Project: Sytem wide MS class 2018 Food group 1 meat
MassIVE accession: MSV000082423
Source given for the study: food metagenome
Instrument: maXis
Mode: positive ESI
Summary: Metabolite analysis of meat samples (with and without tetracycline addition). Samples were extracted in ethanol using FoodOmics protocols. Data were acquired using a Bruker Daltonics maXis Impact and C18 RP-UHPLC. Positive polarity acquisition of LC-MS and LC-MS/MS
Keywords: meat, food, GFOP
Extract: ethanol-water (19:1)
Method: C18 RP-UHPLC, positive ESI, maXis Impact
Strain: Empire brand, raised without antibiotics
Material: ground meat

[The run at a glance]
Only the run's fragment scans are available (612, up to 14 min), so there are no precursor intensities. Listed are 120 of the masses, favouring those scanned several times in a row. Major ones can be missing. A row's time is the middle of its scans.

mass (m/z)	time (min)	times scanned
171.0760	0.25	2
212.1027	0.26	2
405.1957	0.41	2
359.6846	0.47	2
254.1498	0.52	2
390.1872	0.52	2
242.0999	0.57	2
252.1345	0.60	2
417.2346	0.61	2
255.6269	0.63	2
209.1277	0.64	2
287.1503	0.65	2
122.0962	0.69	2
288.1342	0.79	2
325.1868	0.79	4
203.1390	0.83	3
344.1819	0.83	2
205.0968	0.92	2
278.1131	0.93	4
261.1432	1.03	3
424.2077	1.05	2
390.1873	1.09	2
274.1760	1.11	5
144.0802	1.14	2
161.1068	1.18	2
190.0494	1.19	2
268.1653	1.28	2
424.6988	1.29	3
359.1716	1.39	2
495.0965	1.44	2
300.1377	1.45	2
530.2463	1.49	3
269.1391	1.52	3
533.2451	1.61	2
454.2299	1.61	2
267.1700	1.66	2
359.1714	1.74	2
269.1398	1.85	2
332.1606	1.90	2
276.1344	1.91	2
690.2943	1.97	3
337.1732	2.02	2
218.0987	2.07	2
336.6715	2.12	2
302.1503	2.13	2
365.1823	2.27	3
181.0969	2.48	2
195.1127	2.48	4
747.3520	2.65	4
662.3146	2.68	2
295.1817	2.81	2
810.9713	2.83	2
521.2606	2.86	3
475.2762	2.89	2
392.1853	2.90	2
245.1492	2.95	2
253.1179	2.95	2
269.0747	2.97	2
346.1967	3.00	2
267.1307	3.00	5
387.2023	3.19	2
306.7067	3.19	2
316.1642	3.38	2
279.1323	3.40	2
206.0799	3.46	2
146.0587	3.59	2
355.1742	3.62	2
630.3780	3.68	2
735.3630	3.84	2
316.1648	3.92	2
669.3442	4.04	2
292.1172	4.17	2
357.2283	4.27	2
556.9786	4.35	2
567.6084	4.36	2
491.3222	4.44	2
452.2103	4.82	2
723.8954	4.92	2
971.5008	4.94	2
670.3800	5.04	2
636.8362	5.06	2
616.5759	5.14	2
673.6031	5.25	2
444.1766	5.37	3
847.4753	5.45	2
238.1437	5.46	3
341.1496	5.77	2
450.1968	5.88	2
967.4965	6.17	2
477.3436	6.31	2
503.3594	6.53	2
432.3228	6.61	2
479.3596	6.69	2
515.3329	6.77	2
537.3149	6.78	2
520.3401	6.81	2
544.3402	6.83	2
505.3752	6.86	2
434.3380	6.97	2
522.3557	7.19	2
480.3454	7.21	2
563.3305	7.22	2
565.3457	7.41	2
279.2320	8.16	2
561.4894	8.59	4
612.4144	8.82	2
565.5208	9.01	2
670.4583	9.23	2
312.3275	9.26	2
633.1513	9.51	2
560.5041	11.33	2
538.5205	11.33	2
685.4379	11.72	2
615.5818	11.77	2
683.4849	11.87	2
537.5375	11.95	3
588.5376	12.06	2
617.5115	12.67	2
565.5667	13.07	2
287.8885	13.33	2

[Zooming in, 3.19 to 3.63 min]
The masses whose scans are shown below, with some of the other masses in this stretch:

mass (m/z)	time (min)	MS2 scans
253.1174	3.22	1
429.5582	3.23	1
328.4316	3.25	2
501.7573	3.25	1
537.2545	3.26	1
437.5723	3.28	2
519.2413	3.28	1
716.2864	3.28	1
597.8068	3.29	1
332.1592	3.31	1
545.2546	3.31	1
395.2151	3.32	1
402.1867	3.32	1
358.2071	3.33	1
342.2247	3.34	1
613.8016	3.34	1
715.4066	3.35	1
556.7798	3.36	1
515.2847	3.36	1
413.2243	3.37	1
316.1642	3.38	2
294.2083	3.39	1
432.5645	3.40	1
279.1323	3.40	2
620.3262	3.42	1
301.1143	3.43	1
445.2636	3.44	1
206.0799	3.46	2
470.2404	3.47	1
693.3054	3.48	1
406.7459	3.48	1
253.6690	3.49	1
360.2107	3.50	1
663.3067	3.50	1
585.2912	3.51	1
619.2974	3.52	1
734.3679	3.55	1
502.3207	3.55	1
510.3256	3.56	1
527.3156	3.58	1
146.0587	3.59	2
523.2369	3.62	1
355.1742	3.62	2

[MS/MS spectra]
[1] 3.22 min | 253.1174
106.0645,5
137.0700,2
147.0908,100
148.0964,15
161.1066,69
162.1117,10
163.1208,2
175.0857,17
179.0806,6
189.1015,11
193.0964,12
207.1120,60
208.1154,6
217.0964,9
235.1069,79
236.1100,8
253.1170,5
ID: Ion C12H17N2O4+, likely [M+H]+ of C12H16N2O4; structure open. Class: Diazines.
Assigned peaks:
  m/z 106.0645 C7H8N+
  m/z 147.0908 C9H11N2+
  m/z 161.1066 C10H13N2+
  m/z 175.0857 C10H11N2O+
  m/z 179.0806 C9H11N2O2+
  m/z 189.1015 C11H13N2O+
  m/z 193.0964 C10H13N2O2+
  m/z 207.1120 C11H15N2O2+
  m/z 217.0964 C12H13N2O2+
  m/z 235.1069 C12H15N2O3+
  m/z 253.1170 precursor
Ranked candidates for C12H16N2O4 [M+H]+:
  3-ethyl-2,5-pyrazinedipropanoic acid, CCc1nc(CCC(=O)O)cnc1CCC(=O)O 43%
  Cc1nc(CCC(=O)O)c(C)nc1CCC(=O)O 11%
  O=C(O)CCCc1cnc(CCCC(=O)O)cn1 (in silico) 3%
  something else 43%

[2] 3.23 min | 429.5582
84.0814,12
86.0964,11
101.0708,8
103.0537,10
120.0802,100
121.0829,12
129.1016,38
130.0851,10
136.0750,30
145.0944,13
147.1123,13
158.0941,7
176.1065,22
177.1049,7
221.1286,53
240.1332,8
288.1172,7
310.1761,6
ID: Fragments with one fitting formula: 147.1123 C6H15N2O2+, 120.0802 C8H10N+, 103.0537 C8H7+, 101.0708 C4H9N2O+, 86.0964 C5H12N+, 84.0814 C5H10N+. Commonly read as 120.0802 (phenylalanine immonium), though other structures fit.

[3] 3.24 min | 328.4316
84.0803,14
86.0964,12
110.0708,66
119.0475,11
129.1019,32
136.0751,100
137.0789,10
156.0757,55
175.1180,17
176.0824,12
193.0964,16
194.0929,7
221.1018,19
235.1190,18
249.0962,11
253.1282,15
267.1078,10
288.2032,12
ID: Fragments with one fitting formula: 110.0708 C5H8N3+, 86.0964 C5H12N+, 84.0803 C5H10N+. Commonly read as 110.0708 (histidine immonium), though other structures fit.

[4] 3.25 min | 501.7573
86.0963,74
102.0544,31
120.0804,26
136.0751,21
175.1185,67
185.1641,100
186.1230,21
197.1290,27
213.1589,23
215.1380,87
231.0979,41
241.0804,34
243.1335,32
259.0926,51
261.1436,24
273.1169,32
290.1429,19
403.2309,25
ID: Fragments with one fitting formula: 120.0804 C8H10N+, 102.0544 C4H8NO2+, 86.0963 C5H12N+. Commonly read as 120.0804 (phenylalanine immonium), 86.0963 (leucine or isoleucine immonium), though other structures fit.

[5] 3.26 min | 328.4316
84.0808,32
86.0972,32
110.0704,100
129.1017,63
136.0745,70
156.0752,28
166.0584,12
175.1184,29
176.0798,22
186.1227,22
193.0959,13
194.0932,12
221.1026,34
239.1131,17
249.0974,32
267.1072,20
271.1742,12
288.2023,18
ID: Fragments with one fitting formula: 110.0704 C5H8N3+, 86.0972 C5H12N+, 84.0808 C5H10N+. Commonly read as 110.0704 (histidine immonium), 86.0972 (leucine or isoleucine immonium), 84.0808 (lysine or pipecolate immonium), though other structures fit.

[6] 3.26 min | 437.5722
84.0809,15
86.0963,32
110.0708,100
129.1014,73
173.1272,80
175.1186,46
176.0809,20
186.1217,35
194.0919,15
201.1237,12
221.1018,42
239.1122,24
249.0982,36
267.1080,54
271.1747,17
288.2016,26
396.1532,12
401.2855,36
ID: Fragments with one fitting formula: 110.0708 C5H8N3+, 86.0963 C5H12N+, 84.0809 C5H10N+. Commonly read as 110.0708 (histidine immonium), 86.0963 (leucine or isoleucine immonium), though other structures fit.

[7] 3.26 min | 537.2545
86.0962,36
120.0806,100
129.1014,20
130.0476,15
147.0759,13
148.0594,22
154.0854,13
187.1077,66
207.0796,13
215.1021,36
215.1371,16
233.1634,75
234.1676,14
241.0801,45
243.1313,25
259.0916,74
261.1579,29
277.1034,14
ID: Best ion formula, uncertain: C25H37N4O9+.
Assigned peaks:
  m/z 86.0962 C5H12N+
  m/z 120.0806 C8H10N+
  m/z 129.1014 C6H13N2O+
  m/z 147.0759 C5H11N2O3+
  m/z 148.0594 C5H10NO4+
  m/z 154.0854 C8H12NO2+
  m/z 187.1077 C8H15N2O3+
  m/z 207.0796 C15H11O+
  m/z 215.1021 C9H15N2O4+
  m/z 233.1634 C14H21N2O+
  m/z 241.0801 C10H13N2O5+
  m/z 259.0916 C10H15N2O6+
  m/z 261.1579 C15H21N2O2+
  m/z 277.1034 C10H17N2O7+
Ranked candidates for C25H36N4O9 [M+H]+:
  CCC(C)C(N)C(=O)NC(CCC(=O)O)C(=O)NC(CCC(=O)O)C(=O)NC(Cc1ccccc1)C(=O)O 8%
  CCC(C)C(NC(=O)C(N)Cc1ccccc1)C(=O)NC(CCC(=O)O)C(=O)NC(CCC(=O)O)C(=O)O (in silico) 4%
  something else 88%

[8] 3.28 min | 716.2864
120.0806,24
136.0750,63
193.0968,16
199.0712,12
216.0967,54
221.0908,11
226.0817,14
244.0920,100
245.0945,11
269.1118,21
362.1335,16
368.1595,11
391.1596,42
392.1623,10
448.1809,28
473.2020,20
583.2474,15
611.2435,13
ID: Ion C32H42N7O12+, likely [M+H]+ of C32H41N7O12; structure open.
Assigned peaks:
  m/z 120.0806 C8H10N+
  m/z 136.0750 C8H10NO+
  m/z 193.0968 C10H13N2O2+
  m/z 216.0967 C8H14N3O4+
  m/z 221.0908 C11H13N2O3+
  m/z 226.0817 C9H12N3O4+
  m/z 244.0920 C9H14N3O5+
  m/z 269.1118 C12H17N2O5+
  m/z 611.2435 C29H35N6O9+
Ranked candidates for C32H41N7O12 [M+H]+:
  NC(=O)CC(N)C(=O)NC(CCC(=O)O)C(=O)NC(Cc1ccccc1)C(=O)NCC(=O)NC(Cc1ccc(O)cc1)C(=O)NC(CO)C(=O)O (in silico) 20%
  something else 80%

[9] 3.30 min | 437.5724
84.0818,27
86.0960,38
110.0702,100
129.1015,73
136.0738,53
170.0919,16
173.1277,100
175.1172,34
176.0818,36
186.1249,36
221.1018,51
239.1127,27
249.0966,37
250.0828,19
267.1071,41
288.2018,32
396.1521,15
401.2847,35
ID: Fragments with one fitting formula: 170.0919 C7H12N3O2+, 86.0960 C5H12N+. Commonly read as 86.0960 (leucine or isoleucine immonium), though other structures fit.

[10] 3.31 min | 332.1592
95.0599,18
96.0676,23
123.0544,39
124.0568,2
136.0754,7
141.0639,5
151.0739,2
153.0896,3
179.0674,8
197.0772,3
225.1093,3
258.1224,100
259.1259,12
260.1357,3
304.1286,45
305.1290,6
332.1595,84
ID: Candidate ion formulas, none certain: C17H22N3O4+ 0.09. Mass differences fit C2H4 to 304.1286. Fragments with one fitting formula: 95.0599 C5H7N2+.

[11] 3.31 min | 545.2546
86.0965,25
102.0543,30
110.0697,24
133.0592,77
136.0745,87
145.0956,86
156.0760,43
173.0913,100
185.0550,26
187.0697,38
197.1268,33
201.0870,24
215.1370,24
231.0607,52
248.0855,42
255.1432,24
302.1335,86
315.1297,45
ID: Fragments with one fitting formula: 173.0913 C7H13N2O3+, 156.0760 C6H10N3O2+, 102.0543 C4H8NO2+, 86.0965 C5H12N+. Commonly read as 86.0965 (leucine or isoleucine immonium), though other structures fit.

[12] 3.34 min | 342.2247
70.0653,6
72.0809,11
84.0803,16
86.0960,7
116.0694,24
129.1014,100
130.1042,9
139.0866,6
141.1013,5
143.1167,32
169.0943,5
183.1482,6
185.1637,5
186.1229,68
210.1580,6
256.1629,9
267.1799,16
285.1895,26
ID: Fragments with one fitting formula: 86.0960 C5H12N+, 84.0803 C5H10N+, 72.0809 C4H10N+, 70.0653 C4H8N+. Commonly read as 84.0803 (lysine or pipecolate immonium), though other structures fit.

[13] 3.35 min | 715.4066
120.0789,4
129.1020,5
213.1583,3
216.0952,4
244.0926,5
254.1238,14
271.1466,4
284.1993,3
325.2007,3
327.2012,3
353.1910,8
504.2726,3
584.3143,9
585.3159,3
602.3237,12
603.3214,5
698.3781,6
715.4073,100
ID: Candidate ion formulas, none certain: C41H55N4O7+ 0.25. Mass differences fit NH3 to 698.3781.

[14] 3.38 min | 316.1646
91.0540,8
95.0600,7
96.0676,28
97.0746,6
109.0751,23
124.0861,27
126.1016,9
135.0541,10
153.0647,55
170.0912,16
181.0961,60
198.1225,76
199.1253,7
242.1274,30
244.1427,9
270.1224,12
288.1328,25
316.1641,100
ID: Ion C17H22N3O3+, likely [M+H]+ of C17H21N3O3; structure open.
Assigned peaks:
  m/z 91.0540 C7H7+
  m/z 95.0600 C5H7N2+
  m/z 109.0751 C6H9N2+
  m/z 124.0861 C6H10N3+
  m/z 126.1016 C6H12N3+
  m/z 153.0647 C7H9N2O2+
  m/z 170.0912 C7H12N3O2+
  m/z 181.0961 C9H13N2O2+
  m/z 198.1225 C9H16N3O2+
  m/z 242.1274 C14H16N3O+
  m/z 244.1427 C14H18N3O+
  m/z 270.1224 C15H16N3O2+
  m/z 288.1328 C15H18N3O3+
  m/z 316.1641 precursor
Ranked candidates for C17H21N3O3 [M+H]+:
  CCOC(=O)C(Cc1cncn1C)NC(=O)Cc1ccccc1 (in silico) 23%
  something else 77%

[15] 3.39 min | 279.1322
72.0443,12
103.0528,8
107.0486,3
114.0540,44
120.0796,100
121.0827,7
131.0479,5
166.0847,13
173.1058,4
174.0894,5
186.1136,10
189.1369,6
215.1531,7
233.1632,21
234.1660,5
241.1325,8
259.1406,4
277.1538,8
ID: Fragments with one fitting formula: 114.0540 C5H8NO2+, 72.0443 C3H6NO+.

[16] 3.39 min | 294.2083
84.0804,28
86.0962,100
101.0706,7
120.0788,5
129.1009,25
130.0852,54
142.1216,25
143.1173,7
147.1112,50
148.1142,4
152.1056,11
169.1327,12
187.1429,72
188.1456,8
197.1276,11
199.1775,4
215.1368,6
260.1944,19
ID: Fragments with one fitting formula: 86.0962 C5H12N+, 84.0804 C5H10N+. Commonly read as 86.0962 (leucine or isoleucine immonium), 84.0804 (lysine or pipecolate immonium), though other structures fit.

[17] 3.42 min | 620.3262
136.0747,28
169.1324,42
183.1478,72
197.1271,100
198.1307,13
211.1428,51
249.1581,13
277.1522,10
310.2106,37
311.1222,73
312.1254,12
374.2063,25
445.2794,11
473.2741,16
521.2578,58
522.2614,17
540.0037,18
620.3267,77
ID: Ion C30H46N5O9+, likely [M+H]+ of C30H45N5O9; structure open. Class: Polypeptides.
Assigned peaks:
  m/z 136.0747 C8H10NO+
  m/z 310.2106 C16H28N3O3+
  m/z 374.2063 C20H28N3O4+
  m/z 521.2578 C25H37N4O8+
  m/z 620.3267 precursor
Ranked candidates for C30H45N5O9 [M+H]+:
  CC(C)CC(NC(=O)C1CCCN1C(=O)C(N)C(C)C)C(=O)NC(Cc1ccc(O)cc1)C(=O)NC(CCC(=O)O)C(=O)O (in silico) 9%
  CCC(C)C(NC(=O)C1CCCN1C(=O)C(N)C(C)C)C(=O)NC(Cc1ccc(O)cc1)C(=O)NC(CCC(=O)O)C(=O)O (in silico) 6%
  something else 85%

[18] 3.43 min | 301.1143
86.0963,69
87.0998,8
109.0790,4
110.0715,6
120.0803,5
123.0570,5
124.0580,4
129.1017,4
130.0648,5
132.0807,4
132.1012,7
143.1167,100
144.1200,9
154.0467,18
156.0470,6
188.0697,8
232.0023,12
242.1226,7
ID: Best ion formula, uncertain: C14H18N2NaO4+. This scan alone may not settle the call.
Assigned peaks:
  m/z 86.0963 C5H12N+
  m/z 120.0803 C8H10N+
  m/z 129.1017 C6H13N2O+
  m/z 130.0648 C9H8N+
  m/z 132.0807 C9H10N+
  m/z 132.1012 C6H14NO2+
  m/z 143.1167 C7H15N2O+
  m/z 154.0467 C5H9NNaO3+
  m/z 188.0697 C11H10NO2+
Ranked candidates for C14H18N2O4 [M+Na]+:
  2-(2-acetamidopropanoylamino)-3-phenylpropanoic acid, CC(=O)NC(C)C(=O)NC(Cc1ccccc1)C(=O)O 20%
  something else 80%

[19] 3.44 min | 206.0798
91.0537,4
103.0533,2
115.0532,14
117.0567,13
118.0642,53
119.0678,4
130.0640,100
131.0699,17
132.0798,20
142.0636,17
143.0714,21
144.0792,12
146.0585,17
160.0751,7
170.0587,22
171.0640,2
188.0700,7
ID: [M+H]+, C11H11NO3, O=C(O)C(O)Cc1c[nH]c2ccccc12, Indolelactic acid [level 2]. (Indoles and derivatives).
Assigned peaks:
  m/z 91.0537 C7H7+
  m/z 103.0533 C8H7+
  m/z 115.0532 C9H7+
  m/z 117.0567 C8H7N+•
  m/z 118.0642 C8H8N+ from *c1c[nH]c2ccccc12
  m/z 130.0640 C9H8N+ indolylmethyl (quinolinium)
  m/z 132.0798 C9H10N+ from *Cc1c[nH]c2ccccc12
  m/z 160.0751 C10H10NO+
  m/z 188.0700 C11H10NO2+

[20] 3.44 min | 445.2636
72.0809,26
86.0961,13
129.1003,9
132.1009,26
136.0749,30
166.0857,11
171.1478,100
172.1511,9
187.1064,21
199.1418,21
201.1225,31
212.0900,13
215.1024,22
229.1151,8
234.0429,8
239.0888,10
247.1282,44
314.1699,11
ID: Ion C20H37N4O7+, likely [M+H]+ of C20H36N4O7; structure open.
Assigned peaks:
  m/z 72.0809 C4H10N+
  m/z 86.0961 C5H12N+
  m/z 132.1009 C6H14NO2+
  m/z 136.0749 C8H10NO+
  m/z 166.0857 C9H12NO2+
  m/z 187.1064 C8H15N2O3+
  m/z 201.1225 C9H17N2O3+
  m/z 215.1024 C9H15N2O4+
  m/z 229.1151 C5H17N4O6+
  m/z 239.0888 C10H13N3O4+•
  m/z 247.1282 C10H19N2O5+
  m/z 314.1699 C14H24N3O5+
Ranked candidates for C20H36N4O7 [M+H]+:
  CC(C)CC(NC(=O)C(CC(=O)O)NC(=O)C(NC(=O)C(N)C(C)C)C(C)C)C(=O)O (in silico) 16%
  CCC(C)C(NC(=O)C(CC(=O)O)NC(=O)C(NC(=O)C(N)C(C)C)C(C)C)C(=O)O (in silico) 5%
  something else 79%

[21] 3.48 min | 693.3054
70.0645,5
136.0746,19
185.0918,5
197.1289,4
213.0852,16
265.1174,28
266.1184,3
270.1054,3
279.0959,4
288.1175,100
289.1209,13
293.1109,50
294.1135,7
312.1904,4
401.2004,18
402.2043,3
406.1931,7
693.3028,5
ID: Ion C31H45N6O12+, likely [M+H]+ of C31H44N6O12; structure open. Class: Polypeptides.
Assigned peaks:
  m/z 70.0645 C4H8N+
  m/z 136.0746 C8H10NO+
  m/z 185.0918 C8H13N2O3+
  m/z 197.1289 C10H17N2O2+
  m/z 265.1174 C13H17N2O4+
  m/z 312.1904 C15H26N3O4+
  m/z 693.3028 precursor

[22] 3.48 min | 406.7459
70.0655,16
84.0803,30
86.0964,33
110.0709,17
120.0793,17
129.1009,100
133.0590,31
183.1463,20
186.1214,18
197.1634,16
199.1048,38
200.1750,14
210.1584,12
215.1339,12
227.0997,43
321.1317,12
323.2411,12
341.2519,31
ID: Fragments with one fitting formula: 110.0709 C5H8N3+, 86.0964 C5H12N+, 84.0803 C5H10N+, 70.0655 C4H8N+. Commonly read as 110.0709 (histidine immonium), 86.0964 (leucine or isoleucine immonium), 84.0803 (lysine or pipecolate immonium), though other structures fit.

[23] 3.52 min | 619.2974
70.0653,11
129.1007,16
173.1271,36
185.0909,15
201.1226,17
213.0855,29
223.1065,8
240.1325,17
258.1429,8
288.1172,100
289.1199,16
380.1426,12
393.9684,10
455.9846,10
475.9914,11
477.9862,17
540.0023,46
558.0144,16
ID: Fragments with one fitting formula: 70.0653 C4H8N+.

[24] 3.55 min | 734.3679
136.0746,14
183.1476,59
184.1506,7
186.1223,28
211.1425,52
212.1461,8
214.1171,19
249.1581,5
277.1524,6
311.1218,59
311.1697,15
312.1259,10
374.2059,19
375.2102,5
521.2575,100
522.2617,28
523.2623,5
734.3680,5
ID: Ion C34H52N7O11+, likely [M+H]+ of C34H51N7O11; structure open.
Assigned peaks:
  m/z 136.0746 C8H10NO+
  m/z 374.2059 C20H28N3O4+
  m/z 734.3680 precursor

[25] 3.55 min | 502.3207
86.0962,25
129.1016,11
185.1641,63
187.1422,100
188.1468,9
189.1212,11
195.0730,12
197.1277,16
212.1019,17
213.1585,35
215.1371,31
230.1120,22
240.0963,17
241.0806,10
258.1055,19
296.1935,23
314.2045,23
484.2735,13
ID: Ion C23H44N5O7+, likely [M+H]+ of C23H43N5O7; structure open.
Assigned peaks:
  m/z 86.0962 C5H12N+
  m/z 129.1016 C6H13N2O+
  m/z 185.1641 C10H21N2O+
  m/z 195.0730 C4H11N4O5+
  m/z 197.1277 C10H17N2O2+
  m/z 212.1019 C9H14N3O3+
  m/z 213.1585 C11H21N2O2+
  m/z 230.1120 C9H16N3O4+
  m/z 240.0963 C10H14N3O4+
  m/z 241.0806 C10H13N2O5+
  m/z 258.1055 C5H16N5O7+
  m/z 296.1935 C10H26N5O5+
  m/z 314.2045 C10H28N5O6+

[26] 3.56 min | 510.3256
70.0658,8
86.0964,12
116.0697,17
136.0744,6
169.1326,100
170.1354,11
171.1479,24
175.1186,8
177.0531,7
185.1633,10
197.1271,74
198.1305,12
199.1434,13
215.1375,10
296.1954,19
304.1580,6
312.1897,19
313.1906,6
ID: [M+H]+ of C25H43N5O6; a weak lead is CC(C)C(N)C(=O)NC(C(=O)N1CCCC1C(=O)NC(C(=O)N1CCCC1C(=O)O)C(C)C)C(C)C or something close to it. Class: Polypeptides.
Assigned peaks:
  m/z 70.0658 C4H8N+
  m/z 86.0964 C5H12N+
  m/z 116.0697 C5H10NO2+
  m/z 169.1326 C9H17N2O+
  m/z 175.1186 C6H15N4O2+
  m/z 199.1434 C10H19N2O2+
  m/z 296.1954 C15H26N3O3+
  m/z 312.1897 C15H26N3O4+

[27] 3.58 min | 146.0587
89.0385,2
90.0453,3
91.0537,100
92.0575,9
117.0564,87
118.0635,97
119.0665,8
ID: Mass differences fit CO to 118.0635. Fragments with one fitting formula: 91.0537 C7H7+. Commonly read as 91.0537 (benzyl or tropylium), though other structures fit.

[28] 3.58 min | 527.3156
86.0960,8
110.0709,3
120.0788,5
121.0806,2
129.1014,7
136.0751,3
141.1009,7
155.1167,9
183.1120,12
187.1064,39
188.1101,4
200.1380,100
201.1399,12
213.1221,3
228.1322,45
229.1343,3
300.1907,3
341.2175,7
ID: Ion C24H43N6O7+, likely [M+H]+ of C24H42N6O7; structure open. Class: Polypeptides.
Assigned peaks:
  m/z 86.0960 C5H12N+
  m/z 129.1014 C6H13N2O+
  m/z 183.1120 C9H15N2O2+
  m/z 228.1322 C8H16N6O2+•
  m/z 341.2175 C16H29N4O4+

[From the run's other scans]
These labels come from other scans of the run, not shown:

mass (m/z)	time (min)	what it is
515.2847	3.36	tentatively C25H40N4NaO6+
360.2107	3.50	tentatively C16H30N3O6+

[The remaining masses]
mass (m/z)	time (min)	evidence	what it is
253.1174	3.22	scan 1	probably C12H16N2O4 [M+H]+
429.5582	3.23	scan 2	unknown
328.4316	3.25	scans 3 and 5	unknown
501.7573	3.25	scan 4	unknown
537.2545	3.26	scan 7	tentatively C25H37N4O9+
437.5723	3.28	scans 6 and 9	unknown
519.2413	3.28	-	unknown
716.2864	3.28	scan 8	probably C32H41N7O12 [M+H]+
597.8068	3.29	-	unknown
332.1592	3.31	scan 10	unknown
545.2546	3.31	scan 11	unknown
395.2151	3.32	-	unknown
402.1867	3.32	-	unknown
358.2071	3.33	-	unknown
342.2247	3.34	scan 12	unknown
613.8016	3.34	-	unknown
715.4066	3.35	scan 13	unknown
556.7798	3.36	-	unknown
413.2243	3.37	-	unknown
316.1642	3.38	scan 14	probably C17H21N3O3 [M+H]+
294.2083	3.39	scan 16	unknown
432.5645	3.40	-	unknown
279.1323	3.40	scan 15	unknown
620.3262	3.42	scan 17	probably C30H45N5O9 [M+H]+
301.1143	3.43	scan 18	tentatively C14H18N2NaO4+
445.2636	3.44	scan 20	probably C20H36N4O7 [M+H]+
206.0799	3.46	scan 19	putatively Indolelactic acid, C11H11NO3 [M+H]+
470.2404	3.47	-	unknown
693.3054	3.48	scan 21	probably C31H44N6O12 [M+H]+
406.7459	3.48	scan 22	unknown
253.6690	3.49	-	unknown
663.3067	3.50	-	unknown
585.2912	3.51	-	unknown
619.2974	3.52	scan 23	unknown
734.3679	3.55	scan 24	probably C34H51N7O11 [M+H]+
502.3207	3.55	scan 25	probably C23H43N5O7 [M+H]+
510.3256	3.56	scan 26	tentatively CC(C)C(N)C(=O)NC(C(=O)N1CCCC1C(=O)NC(C(=O)N1CCCC1C(=O)O)C(C)C)C(C)C or an isomer, C25H43N5O6 [M+H]+
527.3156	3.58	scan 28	probably C24H42N6O7 [M+H]+
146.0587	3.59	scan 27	unknown
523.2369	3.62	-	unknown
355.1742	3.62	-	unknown